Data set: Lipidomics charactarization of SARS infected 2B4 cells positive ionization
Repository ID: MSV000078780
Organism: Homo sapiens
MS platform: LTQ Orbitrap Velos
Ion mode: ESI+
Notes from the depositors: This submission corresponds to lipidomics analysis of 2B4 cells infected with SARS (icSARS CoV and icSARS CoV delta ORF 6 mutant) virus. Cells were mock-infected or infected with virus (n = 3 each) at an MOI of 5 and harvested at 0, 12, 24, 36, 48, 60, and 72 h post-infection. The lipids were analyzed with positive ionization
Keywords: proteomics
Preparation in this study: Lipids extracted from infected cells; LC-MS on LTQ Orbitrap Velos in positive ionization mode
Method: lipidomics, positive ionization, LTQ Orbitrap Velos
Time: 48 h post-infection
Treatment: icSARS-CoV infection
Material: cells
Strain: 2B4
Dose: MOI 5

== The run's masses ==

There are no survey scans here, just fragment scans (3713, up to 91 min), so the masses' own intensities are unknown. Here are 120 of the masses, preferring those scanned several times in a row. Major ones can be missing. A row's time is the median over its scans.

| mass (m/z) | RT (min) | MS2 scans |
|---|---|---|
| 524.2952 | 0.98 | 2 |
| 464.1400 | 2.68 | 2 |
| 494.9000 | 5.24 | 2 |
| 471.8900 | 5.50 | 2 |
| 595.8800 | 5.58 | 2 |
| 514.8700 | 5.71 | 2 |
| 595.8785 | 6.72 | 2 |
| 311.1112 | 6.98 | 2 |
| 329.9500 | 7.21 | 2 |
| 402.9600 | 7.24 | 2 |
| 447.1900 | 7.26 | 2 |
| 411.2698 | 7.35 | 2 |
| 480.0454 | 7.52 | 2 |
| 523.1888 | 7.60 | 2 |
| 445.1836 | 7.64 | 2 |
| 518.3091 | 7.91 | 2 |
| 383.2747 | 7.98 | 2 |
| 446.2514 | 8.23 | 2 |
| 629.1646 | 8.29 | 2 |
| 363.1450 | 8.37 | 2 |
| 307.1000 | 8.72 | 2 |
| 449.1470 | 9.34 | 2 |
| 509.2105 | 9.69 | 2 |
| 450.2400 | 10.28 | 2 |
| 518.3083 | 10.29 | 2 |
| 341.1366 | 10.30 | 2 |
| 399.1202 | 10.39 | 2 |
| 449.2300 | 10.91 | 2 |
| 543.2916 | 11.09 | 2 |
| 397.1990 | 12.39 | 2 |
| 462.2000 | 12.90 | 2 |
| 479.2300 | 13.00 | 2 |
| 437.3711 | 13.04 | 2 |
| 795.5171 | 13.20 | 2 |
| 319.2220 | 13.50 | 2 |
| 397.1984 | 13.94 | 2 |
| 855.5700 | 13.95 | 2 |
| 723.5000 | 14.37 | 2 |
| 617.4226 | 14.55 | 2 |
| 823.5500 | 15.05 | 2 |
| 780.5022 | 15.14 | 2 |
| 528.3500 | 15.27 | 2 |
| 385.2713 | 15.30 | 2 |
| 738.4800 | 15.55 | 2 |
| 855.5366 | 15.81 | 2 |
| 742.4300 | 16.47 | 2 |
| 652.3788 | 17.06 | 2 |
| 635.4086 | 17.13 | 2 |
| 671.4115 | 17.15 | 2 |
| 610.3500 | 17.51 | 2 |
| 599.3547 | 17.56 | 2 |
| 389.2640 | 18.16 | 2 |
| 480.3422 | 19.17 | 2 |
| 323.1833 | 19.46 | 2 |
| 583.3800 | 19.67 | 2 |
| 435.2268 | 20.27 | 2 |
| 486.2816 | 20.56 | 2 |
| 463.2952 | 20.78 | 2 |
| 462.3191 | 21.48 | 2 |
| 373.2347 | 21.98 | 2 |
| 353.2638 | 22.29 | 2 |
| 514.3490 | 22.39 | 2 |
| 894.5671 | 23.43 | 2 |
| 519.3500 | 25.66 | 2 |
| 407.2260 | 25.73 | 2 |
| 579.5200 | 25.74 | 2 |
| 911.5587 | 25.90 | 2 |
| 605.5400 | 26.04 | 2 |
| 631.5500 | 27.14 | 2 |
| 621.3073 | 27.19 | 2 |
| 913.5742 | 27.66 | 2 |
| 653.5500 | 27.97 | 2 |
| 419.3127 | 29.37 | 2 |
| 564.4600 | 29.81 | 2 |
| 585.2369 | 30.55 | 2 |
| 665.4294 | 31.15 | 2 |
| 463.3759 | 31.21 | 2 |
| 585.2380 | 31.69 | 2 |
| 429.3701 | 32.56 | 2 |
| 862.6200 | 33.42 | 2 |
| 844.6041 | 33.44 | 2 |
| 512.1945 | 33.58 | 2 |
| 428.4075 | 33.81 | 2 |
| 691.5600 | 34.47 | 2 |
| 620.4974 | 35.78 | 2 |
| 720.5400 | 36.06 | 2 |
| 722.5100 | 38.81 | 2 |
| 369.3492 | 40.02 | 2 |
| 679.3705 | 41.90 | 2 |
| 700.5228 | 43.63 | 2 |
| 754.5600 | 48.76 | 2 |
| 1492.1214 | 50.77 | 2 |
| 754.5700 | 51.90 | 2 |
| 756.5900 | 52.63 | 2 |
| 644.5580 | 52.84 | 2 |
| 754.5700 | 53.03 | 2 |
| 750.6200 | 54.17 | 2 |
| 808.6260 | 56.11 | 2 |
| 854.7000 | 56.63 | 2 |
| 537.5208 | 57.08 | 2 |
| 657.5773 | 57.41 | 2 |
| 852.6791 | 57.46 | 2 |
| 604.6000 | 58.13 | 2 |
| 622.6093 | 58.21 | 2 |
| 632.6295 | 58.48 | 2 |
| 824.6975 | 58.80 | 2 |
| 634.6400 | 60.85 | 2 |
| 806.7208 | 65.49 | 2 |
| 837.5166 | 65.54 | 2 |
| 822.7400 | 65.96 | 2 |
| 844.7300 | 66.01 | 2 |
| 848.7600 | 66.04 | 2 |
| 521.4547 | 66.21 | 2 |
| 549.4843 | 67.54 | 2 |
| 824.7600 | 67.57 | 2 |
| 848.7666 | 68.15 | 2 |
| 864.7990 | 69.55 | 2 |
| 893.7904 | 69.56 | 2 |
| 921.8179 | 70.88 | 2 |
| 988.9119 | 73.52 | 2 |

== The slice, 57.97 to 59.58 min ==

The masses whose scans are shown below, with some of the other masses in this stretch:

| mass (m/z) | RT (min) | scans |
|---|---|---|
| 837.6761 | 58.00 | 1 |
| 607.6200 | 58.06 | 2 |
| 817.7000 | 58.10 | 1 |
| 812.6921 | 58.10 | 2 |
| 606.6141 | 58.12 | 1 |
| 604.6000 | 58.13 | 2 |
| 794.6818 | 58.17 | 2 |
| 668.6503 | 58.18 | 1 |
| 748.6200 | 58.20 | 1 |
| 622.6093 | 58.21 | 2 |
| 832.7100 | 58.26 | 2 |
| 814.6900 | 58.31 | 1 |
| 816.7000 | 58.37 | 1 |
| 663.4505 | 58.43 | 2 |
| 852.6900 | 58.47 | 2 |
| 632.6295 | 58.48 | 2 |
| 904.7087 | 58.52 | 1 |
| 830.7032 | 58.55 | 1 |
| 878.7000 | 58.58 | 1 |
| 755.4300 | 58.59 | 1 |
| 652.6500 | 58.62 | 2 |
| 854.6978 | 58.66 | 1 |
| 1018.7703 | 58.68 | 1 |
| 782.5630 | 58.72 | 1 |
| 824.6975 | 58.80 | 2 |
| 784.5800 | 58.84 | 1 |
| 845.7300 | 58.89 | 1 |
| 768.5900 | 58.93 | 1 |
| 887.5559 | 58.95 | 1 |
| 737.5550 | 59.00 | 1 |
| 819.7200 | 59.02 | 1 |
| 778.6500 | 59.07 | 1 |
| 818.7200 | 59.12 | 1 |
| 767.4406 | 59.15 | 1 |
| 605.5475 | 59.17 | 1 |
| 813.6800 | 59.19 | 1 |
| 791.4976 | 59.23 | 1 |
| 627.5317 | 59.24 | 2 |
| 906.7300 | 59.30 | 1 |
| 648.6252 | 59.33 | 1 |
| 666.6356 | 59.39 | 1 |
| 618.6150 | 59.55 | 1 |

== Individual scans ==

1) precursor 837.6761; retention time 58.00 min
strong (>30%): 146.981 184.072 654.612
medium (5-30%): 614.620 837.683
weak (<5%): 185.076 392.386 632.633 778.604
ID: Probably SM 42:1;O2, C47H95N2O6P, as [M+Na]+.
Peak assignments:
m/z 837.683 C47H95N2NaO6P+ (precursor)
m/z 654.612 C42H81NNaO2+
m/z 392.386 C26H50NO+
m/z 146.981 C2H5NaO4P+

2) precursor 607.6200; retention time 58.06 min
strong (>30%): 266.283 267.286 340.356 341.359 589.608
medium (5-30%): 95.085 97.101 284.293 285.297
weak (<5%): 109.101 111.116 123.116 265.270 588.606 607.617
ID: Small ions: 97.101 C7H13+, 95.085 C7H11+. Formula: undetermined. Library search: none.

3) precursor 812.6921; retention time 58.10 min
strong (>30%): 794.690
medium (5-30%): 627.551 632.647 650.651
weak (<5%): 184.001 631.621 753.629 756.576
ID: Composition C48H94NO8+; not identified further.

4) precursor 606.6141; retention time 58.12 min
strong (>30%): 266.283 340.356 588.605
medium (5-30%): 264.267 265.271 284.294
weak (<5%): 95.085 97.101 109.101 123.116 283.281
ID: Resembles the [M+H]+ spectrum of Cer 40:1;O2 (m/z 622.6133); the precursor differs by -O. Ion C40H80NO2+, neutral C40H79NO2. Reads as one oxygen fewer (a deoxy form). The scaffold is a hypothesis.
Peak assignments:
m/z 588.605 C40H78NO+ loss of H2O
m/z 340.356 C22H46NO+
m/z 284.294 C18H38NO+
m/z 266.283 C18H36N+
m/z 264.267 C18H34N+
m/z 123.116 C9H15+
m/z 109.101 C8H13+
m/z 97.101 C7H13+
m/z 95.085 C7H11+

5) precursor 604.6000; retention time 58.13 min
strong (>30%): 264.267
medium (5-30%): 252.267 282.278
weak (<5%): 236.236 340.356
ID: Cer 18:1;O2/22:0, C40H79NO3, [M+H-H2O]+; ceramide by its class-specific fragments. Double-bond positions are not determined.
Peak assignments:
m/z 282.278 C18H36NO+
m/z 264.267 C18H34N+
m/z 252.267 C17H34N+

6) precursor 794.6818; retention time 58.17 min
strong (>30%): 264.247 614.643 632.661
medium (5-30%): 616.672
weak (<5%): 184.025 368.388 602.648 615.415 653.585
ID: Composition C48H92NO7+; not identified further. This scan alone may not settle the call.

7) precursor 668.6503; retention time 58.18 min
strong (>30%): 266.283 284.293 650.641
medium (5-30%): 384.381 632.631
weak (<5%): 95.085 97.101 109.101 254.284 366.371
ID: C42H86NO4+; most likely C42H85NO4 as [M+H]+. No structure assigned. Class: Sphingolipids.
Peak assignments:
m/z 650.641 C42H84NO3+ loss of H2O
m/z 632.631 C42H82NO2+ loss of 2 H2O
m/z 384.381 C24H50NO2+
m/z 284.293 C18H38NO+
m/z 266.283 C18H36N+
m/z 254.284 C17H36N+
m/z 95.085 C7H11+

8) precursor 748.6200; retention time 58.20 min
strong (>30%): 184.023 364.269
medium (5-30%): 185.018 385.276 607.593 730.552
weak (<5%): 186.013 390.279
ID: Best ion formula, uncertain: C42H87NO7P+. This scan alone may not settle the call.

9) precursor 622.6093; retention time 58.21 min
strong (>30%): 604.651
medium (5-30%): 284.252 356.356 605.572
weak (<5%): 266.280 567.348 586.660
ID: Comes out with scan 5, and the two masses fit one molecule, C40H79NO3, as [M+H-H2O]+ there and [M+H]+ here. So this ion is probably C40H80NO3+.

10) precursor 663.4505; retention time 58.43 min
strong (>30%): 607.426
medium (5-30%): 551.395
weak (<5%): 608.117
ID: Likely Tris(2,4-di-tert-butylphenyl)phosphate, CC(C)(C)c1ccc(OP(=O)(Oc2ccc(C(C)(C)C)cc2C(C)(C)C)Oc2ccc(C(C)(C)C)cc2C(C)(C)C)c(C(C)(C)C)c1 (C42H63O4P, [M+H]+). This scan alone may not settle the call.
Structure candidates for C42H63O4P [M+H]+, most likely first:
Tris(2,4-di-tert-butylphenyl)phosphate, CC(C)(C)c1ccc(OP(=O)(Oc2ccc(C(C)(C)C)cc2C(C)(C)C)Oc2ccc(C(C)(C)C)cc2C(C)(C)C)c(C(C)(C)C)c1, p=74%
tris(3,5-ditert-butylphenyl) phosphate, CC(C)(C)c1cc(OP(=O)(Oc2cc(C(C)(C)C)cc(C(C)(C)C)c2)Oc2cc(C(C)(C)C)cc(C(C)(C)C)c2)cc(C(C)(C)C)c1, p=4%
something else, p=22%
Peak assignments:
m/z 607.426 C39H60O3P+ loss of C3H4O

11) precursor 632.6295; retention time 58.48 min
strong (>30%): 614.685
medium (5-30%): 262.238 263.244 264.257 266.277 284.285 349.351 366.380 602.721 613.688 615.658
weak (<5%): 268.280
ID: Reads as inorganic or metal-containing ion.

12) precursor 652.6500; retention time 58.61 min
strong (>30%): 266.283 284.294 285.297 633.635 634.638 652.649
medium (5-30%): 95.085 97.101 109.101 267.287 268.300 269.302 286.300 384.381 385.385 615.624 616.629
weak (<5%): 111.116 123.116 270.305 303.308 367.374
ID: Precursor loses H2O to 634.638. Small ions: 109.101 C8H13+, 97.101 C7H13+, 95.085 C7H11+. Formula: undetermined. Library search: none.

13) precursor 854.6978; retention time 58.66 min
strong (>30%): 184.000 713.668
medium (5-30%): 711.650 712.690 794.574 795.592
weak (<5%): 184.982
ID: Best ion formula, uncertain: C50H97NO7P+. This scan alone may not settle the call.
Peak assignments:
m/z 184.000 C3H7NO6P+

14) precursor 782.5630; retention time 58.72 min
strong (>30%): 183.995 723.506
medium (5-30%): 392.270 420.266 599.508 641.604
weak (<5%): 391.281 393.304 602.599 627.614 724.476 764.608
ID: Best ion formula, uncertain: C42H82NNaO8P+. Some main peaks are unassigned, so the spectrum may be mixed.

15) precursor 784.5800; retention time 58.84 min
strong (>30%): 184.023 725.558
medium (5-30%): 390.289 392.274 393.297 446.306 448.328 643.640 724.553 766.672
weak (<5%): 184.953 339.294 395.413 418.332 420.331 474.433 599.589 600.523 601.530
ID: Best ion formula, uncertain: C44H83NO8P+. Class: Glycerophospholipids.
Peak assignments:
m/z 393.297 C24H41O4+
m/z 184.023 C7H6NO5+

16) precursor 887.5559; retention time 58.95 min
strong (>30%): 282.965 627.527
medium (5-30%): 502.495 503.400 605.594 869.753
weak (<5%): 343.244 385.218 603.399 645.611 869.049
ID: C45H85NaO13P+; most likely C45H85O13P as [M+Na]+. No structure assigned. Class: Glycerophospholipids. This scan alone may not settle the call.
Peak assignments:
m/z 627.527 C39H72NaO4+

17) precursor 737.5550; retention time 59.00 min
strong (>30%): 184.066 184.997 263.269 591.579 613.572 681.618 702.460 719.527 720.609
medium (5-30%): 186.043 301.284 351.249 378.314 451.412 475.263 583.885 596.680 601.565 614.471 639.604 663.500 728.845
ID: Best ion formula, uncertain: C42H78N2O6P+. This scan alone may not settle the call.

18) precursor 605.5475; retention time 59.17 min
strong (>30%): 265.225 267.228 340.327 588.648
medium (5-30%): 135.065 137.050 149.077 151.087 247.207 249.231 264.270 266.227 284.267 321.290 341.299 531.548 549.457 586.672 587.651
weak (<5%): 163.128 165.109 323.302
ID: Composition C39H73O4+; not identified further. This scan alone may not settle the call. Some main peaks are unassigned, so the spectrum may be mixed.

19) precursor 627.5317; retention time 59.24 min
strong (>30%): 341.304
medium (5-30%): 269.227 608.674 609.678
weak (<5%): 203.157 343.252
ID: Best ion formula, uncertain: C41H71O4+. This scan alone may not settle the call.
Peak assignments:
m/z 341.304 C21H41O3+

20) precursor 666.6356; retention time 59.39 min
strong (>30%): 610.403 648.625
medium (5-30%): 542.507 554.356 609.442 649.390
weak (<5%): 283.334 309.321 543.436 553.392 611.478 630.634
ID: Probably Cer 42:1;O3, C42H83NO4, as [M+H]+.

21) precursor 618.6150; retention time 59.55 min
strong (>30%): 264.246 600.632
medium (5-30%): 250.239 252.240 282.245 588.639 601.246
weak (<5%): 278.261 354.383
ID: Composition C41H80NO2+; not identified further. This scan alone may not settle the call. Some main peaks are unassigned, so the spectrum may be mixed.

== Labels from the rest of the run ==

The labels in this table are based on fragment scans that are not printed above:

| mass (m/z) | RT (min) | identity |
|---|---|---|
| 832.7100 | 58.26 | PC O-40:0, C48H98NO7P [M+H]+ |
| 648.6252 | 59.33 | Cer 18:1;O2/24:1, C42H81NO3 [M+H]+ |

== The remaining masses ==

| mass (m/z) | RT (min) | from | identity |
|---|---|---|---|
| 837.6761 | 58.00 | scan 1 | likely SM 42:1;O2, C47H95N2O6P [M+Na]+ |
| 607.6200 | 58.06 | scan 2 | not assigned |
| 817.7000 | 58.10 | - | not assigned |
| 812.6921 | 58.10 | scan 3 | probably C48H94NO8+ |
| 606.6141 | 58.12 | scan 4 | probably C40H79NO2 [M+H]+ |
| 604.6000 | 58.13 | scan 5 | Cer 18:1;O2/22:0, C40H79NO3 [M+H-H2O]+ |
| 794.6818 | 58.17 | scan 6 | probably C48H92NO7+ |
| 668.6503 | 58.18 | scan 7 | probably C42H85NO4 [M+H]+ |
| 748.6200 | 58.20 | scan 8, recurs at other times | tentatively C42H87NO7P+ (perhaps background, or a peak's tail) |
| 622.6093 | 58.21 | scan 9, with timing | probably [M+H]+ of the molecule that gives 604.6000 (Cer 18:1;O2/22:0) |
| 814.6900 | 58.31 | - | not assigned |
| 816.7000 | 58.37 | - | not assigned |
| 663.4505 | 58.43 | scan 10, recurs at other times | likely Tris(2,4-di-tert-butylphenyl)phosphate, C42H63O4P [M+H]+, usually a lab contaminant (perhaps background, or a peak's tail) |
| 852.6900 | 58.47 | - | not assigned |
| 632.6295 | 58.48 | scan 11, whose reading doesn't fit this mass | not assigned |
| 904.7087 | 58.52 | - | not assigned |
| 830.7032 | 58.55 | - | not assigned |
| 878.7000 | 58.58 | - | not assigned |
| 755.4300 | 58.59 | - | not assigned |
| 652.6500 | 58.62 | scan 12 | not assigned |
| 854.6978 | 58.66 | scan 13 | tentatively C50H97NO7P+ |
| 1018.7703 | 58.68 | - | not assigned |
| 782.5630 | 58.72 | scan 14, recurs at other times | tentatively C42H82NNaO8P+ (the spectrum may be mixed) (perhaps background, or a peak's tail) |
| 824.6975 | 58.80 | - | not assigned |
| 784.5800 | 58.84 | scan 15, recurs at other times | tentatively C44H83NO8P+ (perhaps background, or a peak's tail) |
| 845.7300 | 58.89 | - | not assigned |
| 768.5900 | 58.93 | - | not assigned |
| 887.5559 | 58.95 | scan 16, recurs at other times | probably C45H85O13P [M+Na]+ (perhaps background, or a peak's tail) |
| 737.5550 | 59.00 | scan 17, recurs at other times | tentatively C42H78N2O6P+ (perhaps background, or a peak's tail) |
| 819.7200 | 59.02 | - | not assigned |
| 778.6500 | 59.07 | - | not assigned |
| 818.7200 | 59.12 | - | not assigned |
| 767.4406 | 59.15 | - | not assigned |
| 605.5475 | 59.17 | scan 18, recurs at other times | probably C39H73O4+ (the spectrum may be mixed) (perhaps background, or a peak's tail) |
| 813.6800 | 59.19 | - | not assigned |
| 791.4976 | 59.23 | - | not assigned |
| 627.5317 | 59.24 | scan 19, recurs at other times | tentatively C41H71O4+ (perhaps background, or a peak's tail) |
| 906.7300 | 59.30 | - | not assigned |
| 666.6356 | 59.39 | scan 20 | likely Cer 42:1;O3, C42H83NO4 [M+H]+ |
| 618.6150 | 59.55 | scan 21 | probably C41H80NO2+ (the spectrum may be mixed) |

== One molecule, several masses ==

- At 58.13 min, 2 masses probably come from one molecule, Cer 18:1;O2/22:0 (C40H79NO3): 604.6000 [M+H-H2O]+ and 622.6093 [M+H]+.